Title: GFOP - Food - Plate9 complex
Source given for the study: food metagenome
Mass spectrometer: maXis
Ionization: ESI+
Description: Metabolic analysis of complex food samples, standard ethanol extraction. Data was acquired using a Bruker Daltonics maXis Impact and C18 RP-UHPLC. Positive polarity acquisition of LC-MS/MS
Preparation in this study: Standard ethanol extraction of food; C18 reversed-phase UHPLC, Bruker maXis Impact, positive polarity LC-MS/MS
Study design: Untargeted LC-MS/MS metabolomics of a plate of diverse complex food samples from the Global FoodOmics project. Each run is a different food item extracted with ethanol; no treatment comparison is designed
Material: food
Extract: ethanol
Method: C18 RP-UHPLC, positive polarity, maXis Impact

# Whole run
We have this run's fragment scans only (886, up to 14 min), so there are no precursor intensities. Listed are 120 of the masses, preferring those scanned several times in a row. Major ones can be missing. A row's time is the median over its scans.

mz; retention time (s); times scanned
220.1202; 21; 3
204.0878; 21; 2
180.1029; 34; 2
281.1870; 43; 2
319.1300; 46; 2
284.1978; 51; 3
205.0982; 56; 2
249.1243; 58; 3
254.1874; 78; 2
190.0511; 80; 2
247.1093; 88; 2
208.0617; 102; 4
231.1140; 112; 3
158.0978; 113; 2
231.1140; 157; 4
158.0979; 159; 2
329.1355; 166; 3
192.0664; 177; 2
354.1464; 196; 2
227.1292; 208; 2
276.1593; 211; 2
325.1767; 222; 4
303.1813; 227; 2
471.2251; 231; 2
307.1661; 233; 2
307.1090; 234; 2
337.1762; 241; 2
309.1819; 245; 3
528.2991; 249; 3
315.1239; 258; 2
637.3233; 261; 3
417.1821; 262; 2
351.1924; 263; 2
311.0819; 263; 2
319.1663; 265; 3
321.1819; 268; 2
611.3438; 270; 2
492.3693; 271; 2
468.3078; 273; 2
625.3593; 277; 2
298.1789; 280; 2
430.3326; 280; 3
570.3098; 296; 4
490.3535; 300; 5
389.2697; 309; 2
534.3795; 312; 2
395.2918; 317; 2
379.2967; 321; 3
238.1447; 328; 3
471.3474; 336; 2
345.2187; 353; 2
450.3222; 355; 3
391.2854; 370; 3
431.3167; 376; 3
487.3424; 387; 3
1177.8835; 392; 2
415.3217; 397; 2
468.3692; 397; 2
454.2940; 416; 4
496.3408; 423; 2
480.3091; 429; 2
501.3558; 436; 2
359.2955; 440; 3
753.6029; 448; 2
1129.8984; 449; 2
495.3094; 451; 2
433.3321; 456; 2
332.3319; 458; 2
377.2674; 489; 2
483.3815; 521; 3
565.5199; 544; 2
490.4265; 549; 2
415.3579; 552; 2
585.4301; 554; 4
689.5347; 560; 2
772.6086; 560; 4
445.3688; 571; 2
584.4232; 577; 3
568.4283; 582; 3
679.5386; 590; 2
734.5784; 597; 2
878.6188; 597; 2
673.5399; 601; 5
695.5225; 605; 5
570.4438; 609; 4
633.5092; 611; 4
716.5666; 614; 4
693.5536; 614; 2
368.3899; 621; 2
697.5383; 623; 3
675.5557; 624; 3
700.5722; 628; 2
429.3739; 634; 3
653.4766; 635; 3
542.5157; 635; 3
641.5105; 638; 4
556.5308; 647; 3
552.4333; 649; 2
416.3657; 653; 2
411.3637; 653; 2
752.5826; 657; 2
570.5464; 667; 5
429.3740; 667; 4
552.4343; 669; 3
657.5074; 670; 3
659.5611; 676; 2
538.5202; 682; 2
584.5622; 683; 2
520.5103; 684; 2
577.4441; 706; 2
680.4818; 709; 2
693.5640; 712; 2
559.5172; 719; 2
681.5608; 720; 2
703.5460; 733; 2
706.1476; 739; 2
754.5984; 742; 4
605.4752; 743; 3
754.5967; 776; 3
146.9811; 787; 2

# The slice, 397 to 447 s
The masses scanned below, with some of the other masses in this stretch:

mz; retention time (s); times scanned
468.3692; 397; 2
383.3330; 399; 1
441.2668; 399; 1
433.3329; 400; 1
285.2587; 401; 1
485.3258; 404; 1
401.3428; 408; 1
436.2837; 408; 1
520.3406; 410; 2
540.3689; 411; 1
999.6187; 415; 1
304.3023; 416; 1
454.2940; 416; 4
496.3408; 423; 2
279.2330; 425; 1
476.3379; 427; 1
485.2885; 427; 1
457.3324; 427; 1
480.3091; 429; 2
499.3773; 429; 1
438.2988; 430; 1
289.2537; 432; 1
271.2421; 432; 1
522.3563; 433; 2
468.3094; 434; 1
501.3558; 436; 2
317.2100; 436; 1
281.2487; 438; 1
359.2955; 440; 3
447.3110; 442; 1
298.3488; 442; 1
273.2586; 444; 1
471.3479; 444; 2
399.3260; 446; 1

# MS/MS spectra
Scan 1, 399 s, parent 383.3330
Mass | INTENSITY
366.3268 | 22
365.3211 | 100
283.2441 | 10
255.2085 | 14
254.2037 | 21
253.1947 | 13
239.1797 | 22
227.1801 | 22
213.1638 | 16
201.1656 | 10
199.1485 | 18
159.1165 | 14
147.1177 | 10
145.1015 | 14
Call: C27H43O+; most likely C27H46O3 as [M+H-2H2O]+. No structure assigned. Estimated probability 0.90.
Fragment ions:
365.3211: C27H41+
283.2441: C21H31+
254.2037: C19H26+•
239.1797: C18H23+
227.1801: C17H23+
213.1638: C16H21+
201.1656: C15H21+
199.1485: C15H19+
147.1177: C11H15+
145.1015: C11H13+

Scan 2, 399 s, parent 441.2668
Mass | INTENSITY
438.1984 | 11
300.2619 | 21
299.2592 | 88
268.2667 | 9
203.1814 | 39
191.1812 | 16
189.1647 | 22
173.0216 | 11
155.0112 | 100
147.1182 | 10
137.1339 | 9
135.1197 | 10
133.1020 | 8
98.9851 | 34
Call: Fragments with one fitting formula: 147.1182 C11H15+, 137.1339 C10H17+, 133.1020 C10H13+.

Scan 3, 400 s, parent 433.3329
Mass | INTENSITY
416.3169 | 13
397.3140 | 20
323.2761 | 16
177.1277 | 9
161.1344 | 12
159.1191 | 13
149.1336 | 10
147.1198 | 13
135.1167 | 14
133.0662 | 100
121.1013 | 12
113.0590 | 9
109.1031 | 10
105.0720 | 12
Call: Composition C27H45O4+; not identified further. Estimated probability 0.97.
Fragment ions:
397.3140: C27H41O2+
323.2761: C24H35+
177.1277: C12H17O+
161.1344: C12H17+
149.1336: C11H17+
135.1167: C10H15+
133.0662: C9H9O+
121.1013: C9H13+

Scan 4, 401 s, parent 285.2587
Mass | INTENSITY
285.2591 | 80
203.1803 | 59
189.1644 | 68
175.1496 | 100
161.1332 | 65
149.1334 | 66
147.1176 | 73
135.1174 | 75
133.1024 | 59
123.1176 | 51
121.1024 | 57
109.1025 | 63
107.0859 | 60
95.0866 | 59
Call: Tentatively pregnanediol, CC(O)C1CCC2C3CCC4CC(O)CCC4(C)C3CCC12C (C21H36O2, [M+H-2H2O]+). Estimated probability 0.52.
Fragment ions:
285.2591: C21H33+ precursor
203.1803: C15H23+
189.1644: C14H21+
175.1496: C13H19+
161.1332: C12H17+
149.1334: C11H17+
147.1176: C11H15+
135.1174: C10H15+
133.1024: C10H13+
123.1176: C9H15+
121.1024: C9H13+
109.1025: C8H13+
107.0859: C8H11+
95.0866: C7H11+
Candidates for C21H36O2 [M+H-2H2O]+, with the chance of each:
pregnanediol, CC(O)C1CCC2C3CCC4CC(O)CCC4(C)C3CCC12C 0.52
none of these 0.48

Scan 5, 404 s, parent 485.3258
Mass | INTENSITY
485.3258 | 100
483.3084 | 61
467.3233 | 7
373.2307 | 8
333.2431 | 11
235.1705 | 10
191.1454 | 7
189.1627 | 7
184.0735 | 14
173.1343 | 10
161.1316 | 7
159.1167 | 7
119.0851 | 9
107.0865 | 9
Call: Fragments with one fitting formula: 173.1343 C13H17+, 107.0865 C8H11+.

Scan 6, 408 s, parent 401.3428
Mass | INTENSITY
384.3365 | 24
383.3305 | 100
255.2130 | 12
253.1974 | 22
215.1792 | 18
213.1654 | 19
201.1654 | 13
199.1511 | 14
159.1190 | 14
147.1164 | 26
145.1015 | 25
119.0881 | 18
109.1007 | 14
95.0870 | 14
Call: Composition C27H45O2+; not identified further.

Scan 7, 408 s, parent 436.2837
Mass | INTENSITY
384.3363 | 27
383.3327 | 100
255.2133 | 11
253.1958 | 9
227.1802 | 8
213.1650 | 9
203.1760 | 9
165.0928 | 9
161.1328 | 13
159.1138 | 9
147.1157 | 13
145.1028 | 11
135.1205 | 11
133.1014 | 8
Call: Fragments with one fitting formula: 165.0928 C10H13O2+, 161.1328 C12H17+, 145.1028 C11H13+, 133.1014 C10H13+.

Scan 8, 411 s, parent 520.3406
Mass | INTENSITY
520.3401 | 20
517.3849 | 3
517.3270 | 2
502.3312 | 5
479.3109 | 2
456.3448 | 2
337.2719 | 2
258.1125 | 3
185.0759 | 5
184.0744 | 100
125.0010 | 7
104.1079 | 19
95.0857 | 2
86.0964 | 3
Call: Level 3: LPC 18:2 | C26H50NO7P | [M+H]+.
Fragment ions:
520.3401: C26H51NO7P+ precursor
502.3312: C26H49NO6P+
184.0744: C5H15NO4P+
125.0010: C2H6O4P+
104.1079: C5H14NO+

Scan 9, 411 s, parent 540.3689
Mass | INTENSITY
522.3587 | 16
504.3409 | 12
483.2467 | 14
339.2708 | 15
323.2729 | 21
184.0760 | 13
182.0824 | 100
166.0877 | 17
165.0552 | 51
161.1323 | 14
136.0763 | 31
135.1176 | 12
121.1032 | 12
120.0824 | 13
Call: [M+H]+ of C33H49NO5; a weak lead is tyrosinolithocholic acid, CC(CCC(=O)NC(Cc1ccc(O)cc1)C(=O)O)C1CCC2C3CCC4CC(O)CCC4(C)C3CCC12C or something close to it. Estimated probability 0.52.
Fragment ions:
522.3587: C33H48NO4+
339.2708: C24H35O+
184.0760: C12H10NO+
182.0824: C9H12NO3+
166.0877: C9H12NO2+
165.0552: C9H9O3+
136.0763: C8H10NO+
135.1176: C10H15+
120.0824: C8H10N+
Candidates for C33H49NO5 [M+H]+, with the chance of each:
tyrosinolithocholic acid, CC(CCC(=O)NC(Cc1ccc(O)cc1)C(=O)O)C1CCC2C3CCC4CC(O)CCC4(C)C3CCC12C 0.32
CC(CCC(=O)NC(Cc1ccc(O)cc1)C(=O)O)C1CCC2C3C(O)CC4CCCCC4(C)C3CCC12C (in silico) 0.04
none of these 0.64

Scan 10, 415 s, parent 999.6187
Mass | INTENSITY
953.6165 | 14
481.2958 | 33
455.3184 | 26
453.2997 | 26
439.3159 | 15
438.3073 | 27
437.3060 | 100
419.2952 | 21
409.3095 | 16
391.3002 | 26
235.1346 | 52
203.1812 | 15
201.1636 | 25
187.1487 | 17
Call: Mass differences fit CH2O2 to 953.6165.

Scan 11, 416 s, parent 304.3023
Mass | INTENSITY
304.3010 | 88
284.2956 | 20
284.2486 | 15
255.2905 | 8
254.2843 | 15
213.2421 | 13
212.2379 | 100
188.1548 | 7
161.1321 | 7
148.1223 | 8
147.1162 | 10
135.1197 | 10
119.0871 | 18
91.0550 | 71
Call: Ion formula probably C21H38N+. Estimated probability 0.71.
Fragment ions:
304.3010: C21H38N+ precursor
212.2379: C14H30N+
119.0871: C9H11+
91.0550: C7H7+

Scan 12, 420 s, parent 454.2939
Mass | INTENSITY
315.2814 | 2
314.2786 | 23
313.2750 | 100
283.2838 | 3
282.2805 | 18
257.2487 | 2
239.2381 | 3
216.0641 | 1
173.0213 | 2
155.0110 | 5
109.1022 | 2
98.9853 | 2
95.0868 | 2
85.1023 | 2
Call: lysophosphatidylethanolamine; LPE 16:0; C21H44NO7P; [M+H]+.
Fragment ions:
313.2750: C19H37O3+
282.2805: C18H36NO+
155.0110: C3H8O5P+

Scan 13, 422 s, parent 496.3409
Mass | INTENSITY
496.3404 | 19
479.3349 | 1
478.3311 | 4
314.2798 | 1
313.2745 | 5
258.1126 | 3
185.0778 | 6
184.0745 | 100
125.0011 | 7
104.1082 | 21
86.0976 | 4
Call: [M+H]+ of LPC 16:0, C24H50NO7P (rule-based lipid annotation).
Fragment ions:
496.3404: C24H51NO7P+ precursor
478.3311: C24H49NO6P+
313.2745: C19H37O3+
184.0745: C5H15NO4P+
125.0011: C2H6O4P+
104.1082: C5H14NO+

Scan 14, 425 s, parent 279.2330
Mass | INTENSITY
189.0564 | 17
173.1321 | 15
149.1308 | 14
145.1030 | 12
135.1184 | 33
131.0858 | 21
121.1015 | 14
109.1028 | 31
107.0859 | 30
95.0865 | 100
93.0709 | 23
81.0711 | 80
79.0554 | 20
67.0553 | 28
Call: Probably FA 18:3, C18H30O2, as [M+H]+. Estimated probability 0.81.
Fragment ions:
145.1030: C11H13+
135.1184: C10H15+
131.0858: C10H11+
121.1015: C9H13+
109.1028: C8H13+
107.0859: C8H11+
95.0865: C7H11+
93.0709: C7H9+
81.0711: C6H9+
79.0554: C6H7+
67.0553: C5H7+

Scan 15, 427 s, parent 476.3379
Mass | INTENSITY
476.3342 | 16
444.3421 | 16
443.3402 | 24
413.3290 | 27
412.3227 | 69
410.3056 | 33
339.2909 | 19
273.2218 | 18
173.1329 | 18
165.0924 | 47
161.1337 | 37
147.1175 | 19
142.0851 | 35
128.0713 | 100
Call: Ion formula probably C28H46NO5+. Estimated probability 0.79.
Fragment ions:
412.3227: C27H42NO2+
339.2909: C21H39O3+
273.2218: C19H29O+
173.1329: C13H17+
165.0924: C10H13O2+
161.1337: C12H17+
147.1175: C11H15+
128.0713: C6H10NO2+

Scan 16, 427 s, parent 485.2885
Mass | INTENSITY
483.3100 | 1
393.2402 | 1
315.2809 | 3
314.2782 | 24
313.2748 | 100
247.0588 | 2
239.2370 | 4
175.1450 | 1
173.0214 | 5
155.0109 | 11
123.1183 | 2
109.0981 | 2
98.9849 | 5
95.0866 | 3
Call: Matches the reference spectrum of LPG 16:0: C22H45O9P, ion [M+H]+.
Fragment ions:
313.2748: C19H37O3+
247.0588: C6H16O8P+
173.0214: C3H10O6P+
155.0109: C3H8O5P+

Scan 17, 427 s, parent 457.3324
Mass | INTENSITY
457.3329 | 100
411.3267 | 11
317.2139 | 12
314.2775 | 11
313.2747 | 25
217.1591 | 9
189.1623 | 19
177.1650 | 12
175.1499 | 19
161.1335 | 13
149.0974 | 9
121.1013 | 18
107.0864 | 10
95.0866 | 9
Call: C29H45O4+; most likely C29H44O4 as [M+H]+. No structure assigned. Estimated probability 0.94.
Fragment ions:
457.3329: C29H45O4+ precursor
411.3267: C28H43O2+
317.2139: C20H29O3+
313.2747: C19H37O3+
217.1591: C15H21O+
177.1650: C13H21+
175.1499: C13H19+
161.1335: C12H17+
149.0974: C10H13O+
121.1013: C9H13+
107.0864: C8H11+
95.0866: C7H11+
Candidates for C29H44O4 [M+H]+, with the chance of each:
CC1C(O)CCC2(C)C1CCC1(C)C2C(=O)C=C2C3CC(C)(C(=O)O)CCC3(C)CCC21C 0.30
CC12CCC(C(=O)O)CC1C1=CC(=O)C3C4(C)CCC(O)C(C)(C)C4CCC3(C)C1(C)CC2 0.19
CC1(C(=O)O)CCC2(C)CCC3C(=CC(=O)C4C3(C)CCC3C(C)(C)C(O)CCC34C)C2C1 0.08
CC1(C(=O)O)CCC2(C)CCC3(C)C(=CC(=O)C4C3CCC3C(C)(C)C(O)CCC43C)C2C1 0.04
none of these 0.39

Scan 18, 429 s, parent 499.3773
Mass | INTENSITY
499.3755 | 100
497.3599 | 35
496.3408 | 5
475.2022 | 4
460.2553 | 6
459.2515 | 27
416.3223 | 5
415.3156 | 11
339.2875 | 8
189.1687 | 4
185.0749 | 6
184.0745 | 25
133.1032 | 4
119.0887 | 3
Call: No annotation.

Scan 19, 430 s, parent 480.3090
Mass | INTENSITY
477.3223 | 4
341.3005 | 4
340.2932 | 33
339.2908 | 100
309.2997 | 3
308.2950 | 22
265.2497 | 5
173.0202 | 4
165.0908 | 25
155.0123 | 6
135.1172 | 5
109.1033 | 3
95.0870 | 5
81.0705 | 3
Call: lysophosphatidylethanolamine; LPE 18:1; C23H46NO7P; [M+H]+.
Fragment ions:
339.2908: C21H39O3+
308.2950: C20H38NO+
155.0123: C3H8O5P+
135.1172: C10H15+
95.0870: C7H11+

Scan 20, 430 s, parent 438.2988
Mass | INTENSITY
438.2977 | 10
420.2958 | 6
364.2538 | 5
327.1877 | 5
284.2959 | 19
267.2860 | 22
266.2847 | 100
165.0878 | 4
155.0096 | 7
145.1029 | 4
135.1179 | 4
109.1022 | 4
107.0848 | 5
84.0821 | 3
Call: C21H45NO6P+; most likely C21H44NO6P as [M+H]+. No structure assigned. Estimated probability 0.95. Likely class: Glycerophospholipids.
Fragment ions:
438.2977: C21H45NO6P+ precursor
284.2959: C18H38NO+
266.2847: C18H36N+
145.1029: C11H13+
135.1179: C10H15+
109.1022: C8H13+

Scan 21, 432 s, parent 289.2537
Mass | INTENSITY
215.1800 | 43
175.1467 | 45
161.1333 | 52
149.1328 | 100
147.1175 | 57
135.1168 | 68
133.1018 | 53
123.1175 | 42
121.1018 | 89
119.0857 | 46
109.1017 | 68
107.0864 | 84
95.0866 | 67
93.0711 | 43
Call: C20H33O+; most likely C20H32O as [M+H]+. No structure assigned. Estimated probability 0.81.
Fragment ions:
215.1800: C16H23+
161.1333: C12H17+
149.1328: C11H17+
147.1175: C11H15+
135.1168: C10H15+
133.1018: C10H13+
123.1175: C9H15+
121.1018: C9H13+
119.0857: C9H11+
109.1017: C8H13+
107.0864: C8H11+
95.0866: C7H11+
93.0711: C7H9+

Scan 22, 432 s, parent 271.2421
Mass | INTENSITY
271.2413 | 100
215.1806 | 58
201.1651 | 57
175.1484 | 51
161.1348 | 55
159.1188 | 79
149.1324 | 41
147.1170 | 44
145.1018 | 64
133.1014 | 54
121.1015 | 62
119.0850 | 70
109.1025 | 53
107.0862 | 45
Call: Appears at about the same time as scan 21, and the two masses fit one molecule, C20H32O, as [M+H]+ there and [M+H-H2O]+ here. Without that clue: Mass differences fit C4H8 to 215.1806. Fragments with one fitting formula: 147.1170 C11H15+, 145.1018 C11H13+, 133.1014 C10H13+, 121.1015 C9H13+, 109.1025 C8H13+, 107.0862 C8H11+.

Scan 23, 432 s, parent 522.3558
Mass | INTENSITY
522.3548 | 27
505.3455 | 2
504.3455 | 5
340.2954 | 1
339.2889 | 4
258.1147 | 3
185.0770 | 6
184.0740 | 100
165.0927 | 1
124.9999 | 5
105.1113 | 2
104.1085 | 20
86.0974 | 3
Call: Level 3: LPC 18:1 | C26H52NO7P | [M+H]+.
Fragment ions:
522.3548: C26H53NO7P+ precursor
504.3455: C26H51NO6P+
184.0740: C5H15NO4P+
124.9999: C2H6O4P+
104.1085: C5H14NO+

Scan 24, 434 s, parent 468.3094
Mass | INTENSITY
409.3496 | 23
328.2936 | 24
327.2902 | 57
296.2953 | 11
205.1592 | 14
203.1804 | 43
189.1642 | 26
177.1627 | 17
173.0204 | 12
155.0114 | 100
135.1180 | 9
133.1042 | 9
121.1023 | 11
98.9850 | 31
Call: Lipid: LPE 17:0 (C22H46NO7P, [M+H]+).
Fragment ions:
327.2902: C20H39O3+
296.2953: C19H38NO+
205.1592: C14H21O+
203.1804: C15H23+
189.1642: C14H21+
155.0114: C3H8O5P+
135.1180: C10H15+
121.1023: C9H13+
98.9850: H4O4P+

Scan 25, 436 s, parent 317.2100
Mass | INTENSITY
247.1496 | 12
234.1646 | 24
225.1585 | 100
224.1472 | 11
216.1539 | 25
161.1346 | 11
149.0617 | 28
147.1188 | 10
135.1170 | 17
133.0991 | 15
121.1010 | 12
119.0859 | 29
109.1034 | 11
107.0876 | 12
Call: Composition C18H30NaO3+; not identified further. This ion alone may not settle the call. Much of the strong signal is not assigned to this ion.

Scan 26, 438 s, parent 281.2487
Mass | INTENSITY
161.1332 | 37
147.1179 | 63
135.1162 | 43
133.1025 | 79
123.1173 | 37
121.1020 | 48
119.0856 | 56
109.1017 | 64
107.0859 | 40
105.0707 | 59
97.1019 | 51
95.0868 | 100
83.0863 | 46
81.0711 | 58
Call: Composition C18H33O2+; not identified further. Estimated probability 1.00. Likely class: Fatty Acyls.
Fragment ions:
147.1179: C11H15+
133.1025: C10H13+
123.1173: C9H15+
121.1020: C9H13+
119.0856: C9H11+
109.1017: C8H13+
107.0859: C8H11+
105.0707: C8H9+
97.1019: C7H13+
95.0868: C7H11+
83.0863: C6H11+
81.0711: C6H9+

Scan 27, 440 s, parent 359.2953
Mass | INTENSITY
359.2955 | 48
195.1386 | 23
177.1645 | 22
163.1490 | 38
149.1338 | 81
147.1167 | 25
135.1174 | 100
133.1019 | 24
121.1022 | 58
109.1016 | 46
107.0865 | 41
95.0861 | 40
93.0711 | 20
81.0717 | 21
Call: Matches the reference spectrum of Lithocholic acid. Formula C24H40O3, ion [M+H-H2O]+, structure CC(CCC(=O)O)C1CCC2C3CCC4CC(O)CCC4(C)C3CCC12C.
Fragment ions:
359.2955: C24H39O2+ precursor
195.1386: C12H19O2+
177.1645: C13H21+
163.1490: C12H19+
149.1338: C11H17+
135.1174: C10H15+
133.1019: C10H13+
121.1022: C9H13+
109.1016: C8H13+
107.0865: C8H11+
95.0861: C7H11+

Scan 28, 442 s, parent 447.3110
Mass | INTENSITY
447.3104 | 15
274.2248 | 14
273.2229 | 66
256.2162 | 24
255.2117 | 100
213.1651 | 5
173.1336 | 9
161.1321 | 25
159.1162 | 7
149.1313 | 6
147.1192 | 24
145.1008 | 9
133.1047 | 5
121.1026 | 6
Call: Fragments with one fitting formula: 173.1336 C13H17+, 121.1026 C9H13+.

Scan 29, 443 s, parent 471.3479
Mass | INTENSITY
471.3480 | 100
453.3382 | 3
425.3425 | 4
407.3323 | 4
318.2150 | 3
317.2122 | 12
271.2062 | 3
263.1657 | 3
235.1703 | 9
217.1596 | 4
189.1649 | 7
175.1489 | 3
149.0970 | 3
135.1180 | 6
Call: [M+H]+ of C30H46O4, probably enoxolone, CC1(C(=O)O)CCC2(C)CCC3(C)C(=CC(=O)C4C5(C)CCC(O)C(C)(C)C5CCC43C)C2C1. Estimated probability 0.86.
Fragment ions:
471.3480: C30H47O4+ precursor
453.3382: C30H45O3+
425.3425: C29H45O2+
407.3323: C29H43O+
317.2122: C20H29O3+
271.2062: C19H27O+
263.1657: C16H23O3+
235.1703: C15H23O2+
217.1596: C15H21O+
189.1649: C14H21+
175.1489: C13H19+
149.0970: C10H13O+
135.1180: C10H15+
Candidates for C30H46O4 [M+H]+, with the chance of each:
enoxolone, CC1(C(=O)O)CCC2(C)CCC3(C)C(=CC(=O)C4C5(C)CCC(O)C(C)(C)C5CCC43C)C2C1 0.86
none of these 0.14

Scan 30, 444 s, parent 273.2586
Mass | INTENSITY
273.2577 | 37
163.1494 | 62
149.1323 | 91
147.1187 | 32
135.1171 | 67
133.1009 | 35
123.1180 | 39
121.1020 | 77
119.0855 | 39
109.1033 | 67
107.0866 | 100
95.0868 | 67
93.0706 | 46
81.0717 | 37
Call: Composition C20H33+; not identified further. Estimated probability 1.00.
Fragment ions:
273.2577: C20H33+ precursor
163.1494: C12H19+
147.1187: C11H15+
135.1171: C10H15+
123.1180: C9H15+
121.1020: C9H13+
119.0855: C9H11+
107.0866: C8H11+
95.0868: C7H11+
93.0706: C7H9+

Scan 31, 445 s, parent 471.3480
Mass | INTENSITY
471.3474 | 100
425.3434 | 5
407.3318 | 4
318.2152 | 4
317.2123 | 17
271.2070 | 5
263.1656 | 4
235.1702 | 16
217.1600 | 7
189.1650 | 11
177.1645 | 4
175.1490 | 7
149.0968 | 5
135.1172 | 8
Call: [M+H]+ of C30H46O4, probably enoxolone, CC1(C(=O)O)CCC2(C)CCC3(C)C(=CC(=O)C4C5(C)CCC(O)C(C)(C)C5CCC43C)C2C1. Estimated probability 0.86.
Fragment ions:
471.3474: C30H47O4+ precursor
425.3434: C29H45O2+
407.3318: C29H43O+
317.2123: C20H29O3+
271.2070: C19H27O+
263.1656: C16H23O3+
235.1702: C15H23O2+
217.1600: C15H21O+
189.1650: C14H21+
177.1645: C13H21+
175.1490: C13H19+
149.0968: C10H13O+
135.1172: C10H15+
Candidates for C30H46O4 [M+H]+, with the chance of each:
enoxolone, CC1(C(=O)O)CCC2(C)CCC3(C)C(=CC(=O)C4C5(C)CCC(O)C(C)(C)C5CCC43C)C2C1 0.86
none of these 0.14

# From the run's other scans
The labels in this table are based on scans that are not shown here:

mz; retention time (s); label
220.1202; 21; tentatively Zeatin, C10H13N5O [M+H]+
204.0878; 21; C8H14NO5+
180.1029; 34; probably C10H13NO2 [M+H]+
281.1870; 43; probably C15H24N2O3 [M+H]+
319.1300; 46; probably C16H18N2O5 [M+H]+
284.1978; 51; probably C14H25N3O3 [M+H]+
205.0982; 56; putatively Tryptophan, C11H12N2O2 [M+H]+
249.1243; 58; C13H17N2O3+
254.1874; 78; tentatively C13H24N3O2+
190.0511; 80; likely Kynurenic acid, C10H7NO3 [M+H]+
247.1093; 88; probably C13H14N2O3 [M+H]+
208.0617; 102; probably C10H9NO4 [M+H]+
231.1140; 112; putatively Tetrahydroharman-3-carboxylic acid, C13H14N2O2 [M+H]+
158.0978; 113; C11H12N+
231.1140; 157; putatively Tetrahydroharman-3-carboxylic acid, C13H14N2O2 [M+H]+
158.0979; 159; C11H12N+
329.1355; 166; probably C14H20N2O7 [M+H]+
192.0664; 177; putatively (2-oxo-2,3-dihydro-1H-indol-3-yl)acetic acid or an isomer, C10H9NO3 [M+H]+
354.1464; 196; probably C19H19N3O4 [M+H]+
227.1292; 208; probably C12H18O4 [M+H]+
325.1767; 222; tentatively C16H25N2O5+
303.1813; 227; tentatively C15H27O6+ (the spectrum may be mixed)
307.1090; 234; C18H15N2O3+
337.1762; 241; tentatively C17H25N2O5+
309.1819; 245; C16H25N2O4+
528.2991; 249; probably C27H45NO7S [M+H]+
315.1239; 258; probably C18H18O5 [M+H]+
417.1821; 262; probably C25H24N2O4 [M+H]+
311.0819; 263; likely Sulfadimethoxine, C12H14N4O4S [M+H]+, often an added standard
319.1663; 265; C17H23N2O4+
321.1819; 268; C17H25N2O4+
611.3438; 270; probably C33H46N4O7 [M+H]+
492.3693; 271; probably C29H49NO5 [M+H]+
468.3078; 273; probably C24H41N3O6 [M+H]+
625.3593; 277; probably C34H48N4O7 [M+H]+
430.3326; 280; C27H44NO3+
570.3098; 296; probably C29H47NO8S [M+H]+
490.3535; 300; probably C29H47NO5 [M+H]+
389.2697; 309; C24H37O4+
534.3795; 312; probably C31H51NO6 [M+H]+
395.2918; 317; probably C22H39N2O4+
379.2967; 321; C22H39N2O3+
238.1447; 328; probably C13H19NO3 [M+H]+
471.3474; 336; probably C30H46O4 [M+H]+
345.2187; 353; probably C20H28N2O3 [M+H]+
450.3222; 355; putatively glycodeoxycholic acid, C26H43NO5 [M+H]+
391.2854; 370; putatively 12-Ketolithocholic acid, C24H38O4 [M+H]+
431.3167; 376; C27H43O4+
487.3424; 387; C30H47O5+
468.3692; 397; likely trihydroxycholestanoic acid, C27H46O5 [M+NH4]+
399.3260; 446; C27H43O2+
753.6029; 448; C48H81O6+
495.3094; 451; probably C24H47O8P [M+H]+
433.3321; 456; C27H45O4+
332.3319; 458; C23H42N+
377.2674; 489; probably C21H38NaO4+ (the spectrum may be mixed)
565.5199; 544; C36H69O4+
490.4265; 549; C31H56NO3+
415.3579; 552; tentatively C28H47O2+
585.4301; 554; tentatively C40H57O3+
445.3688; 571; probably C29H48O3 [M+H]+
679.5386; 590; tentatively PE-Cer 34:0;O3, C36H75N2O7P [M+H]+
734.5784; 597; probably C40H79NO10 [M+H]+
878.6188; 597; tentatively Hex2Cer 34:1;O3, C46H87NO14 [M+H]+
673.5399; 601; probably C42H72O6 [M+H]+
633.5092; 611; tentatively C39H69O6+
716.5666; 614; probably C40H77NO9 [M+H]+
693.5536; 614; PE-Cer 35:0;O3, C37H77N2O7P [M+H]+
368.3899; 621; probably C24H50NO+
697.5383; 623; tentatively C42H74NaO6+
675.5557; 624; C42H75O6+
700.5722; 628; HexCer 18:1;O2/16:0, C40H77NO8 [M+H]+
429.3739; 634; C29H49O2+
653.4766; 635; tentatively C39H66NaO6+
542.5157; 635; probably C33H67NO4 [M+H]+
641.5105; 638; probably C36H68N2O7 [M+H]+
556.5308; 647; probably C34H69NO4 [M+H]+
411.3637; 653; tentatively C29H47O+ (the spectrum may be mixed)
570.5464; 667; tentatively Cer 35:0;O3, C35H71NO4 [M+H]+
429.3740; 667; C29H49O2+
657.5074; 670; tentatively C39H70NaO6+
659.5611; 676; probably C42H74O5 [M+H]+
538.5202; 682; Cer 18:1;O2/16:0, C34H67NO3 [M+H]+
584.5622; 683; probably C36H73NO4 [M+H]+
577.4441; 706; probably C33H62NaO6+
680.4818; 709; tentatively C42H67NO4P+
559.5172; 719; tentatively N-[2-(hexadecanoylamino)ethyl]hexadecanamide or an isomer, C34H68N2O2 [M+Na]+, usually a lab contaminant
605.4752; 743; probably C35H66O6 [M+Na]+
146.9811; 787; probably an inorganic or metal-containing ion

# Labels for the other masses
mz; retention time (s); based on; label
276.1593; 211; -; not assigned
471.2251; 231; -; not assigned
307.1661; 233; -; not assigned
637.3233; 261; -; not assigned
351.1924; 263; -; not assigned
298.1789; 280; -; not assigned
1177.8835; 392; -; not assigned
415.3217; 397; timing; probably [M+H-2H2O]+ of the molecule that gives 468.3692 (likely trihydroxycholestanoic acid)
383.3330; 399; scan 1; probably C27H46O3 [M+H-2H2O]+
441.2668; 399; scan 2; not assigned
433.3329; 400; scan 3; C27H45O4+
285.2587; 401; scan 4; tentatively pregnanediol, C21H36O2 [M+H-2H2O]+
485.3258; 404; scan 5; not assigned
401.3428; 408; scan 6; probably C27H45O2+
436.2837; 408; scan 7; not assigned
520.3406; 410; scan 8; LPC 18:2, C26H50NO7P [M+H]+
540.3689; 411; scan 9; tentatively tyrosinolithocholic acid or an isomer, C33H49NO5 [M+H]+
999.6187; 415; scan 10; not assigned
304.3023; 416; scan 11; tentatively C21H38N+
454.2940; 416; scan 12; LPE 16:0, C21H44NO7P [M+H]+
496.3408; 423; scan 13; LPC 16:0, C24H50NO7P [M+H]+
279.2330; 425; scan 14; likely FA 18:3, C18H30O2 [M+H]+
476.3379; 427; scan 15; tentatively C28H46NO5+
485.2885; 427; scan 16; putatively LPG 16:0, C22H45O9P [M+H]+
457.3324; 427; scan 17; probably C29H44O4 [M+H]+
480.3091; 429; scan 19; LPE 18:1, C23H46NO7P [M+H]+
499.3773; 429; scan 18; not assigned
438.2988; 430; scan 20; probably C21H44NO6P [M+H]+
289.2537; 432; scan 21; probably C20H32O [M+H]+
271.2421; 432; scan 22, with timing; probably [M+H-H2O]+ of the molecule that gives 289.2537 (C20H32O)
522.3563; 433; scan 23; LPC 18:1, C26H52NO7P [M+H]+
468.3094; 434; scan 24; LPE 17:0, C22H46NO7P [M+H]+
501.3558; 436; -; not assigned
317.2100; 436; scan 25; probably C18H30NaO3+ (the spectrum may be mixed)
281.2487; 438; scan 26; C18H33O2+
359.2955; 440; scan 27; putatively Lithocholic acid, C24H40O3 [M+H-H2O]+
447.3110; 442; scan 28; not assigned
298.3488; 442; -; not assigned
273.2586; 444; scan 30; C20H33+
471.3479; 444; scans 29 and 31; likely enoxolone, C30H46O4 [M+H]+
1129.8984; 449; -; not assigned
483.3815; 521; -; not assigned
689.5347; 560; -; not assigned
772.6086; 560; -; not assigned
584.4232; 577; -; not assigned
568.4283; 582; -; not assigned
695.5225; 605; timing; probably [M+Na]+ of the molecule that gives 673.5399 (C42H72O6)
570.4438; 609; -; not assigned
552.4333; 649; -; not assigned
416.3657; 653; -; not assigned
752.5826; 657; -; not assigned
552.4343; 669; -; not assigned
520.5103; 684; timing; probably [M+H-H2O]+ of the molecule that gives 538.5202 (Cer 18:1;O2/16:0)
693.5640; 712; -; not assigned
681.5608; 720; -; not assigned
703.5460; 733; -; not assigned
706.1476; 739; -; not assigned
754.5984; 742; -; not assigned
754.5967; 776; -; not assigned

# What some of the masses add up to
- At 397 s, 2 masses probably come from one molecule, likely trihydroxycholestanoic acid (C27H46O5): 468.3692 [M+NH4]+ and 415.3217 [M+H-2H2O]+.
- At 432 s, 2 masses probably come from one molecule, C20H32O: 289.2537 [M+H]+ and 271.2421 [M+H-H2O]+.
- At 601 s, 2 masses probably come from one molecule, C42H72O6: 673.5399 [M+H]+ and 695.5225 [M+Na]+.
- At 682 s, 2 masses probably come from one molecule, Cer 18:1;O2/16:0 (C34H67NO3): 538.5202 [M+H]+ and 520.5103 [M+H-H2O]+.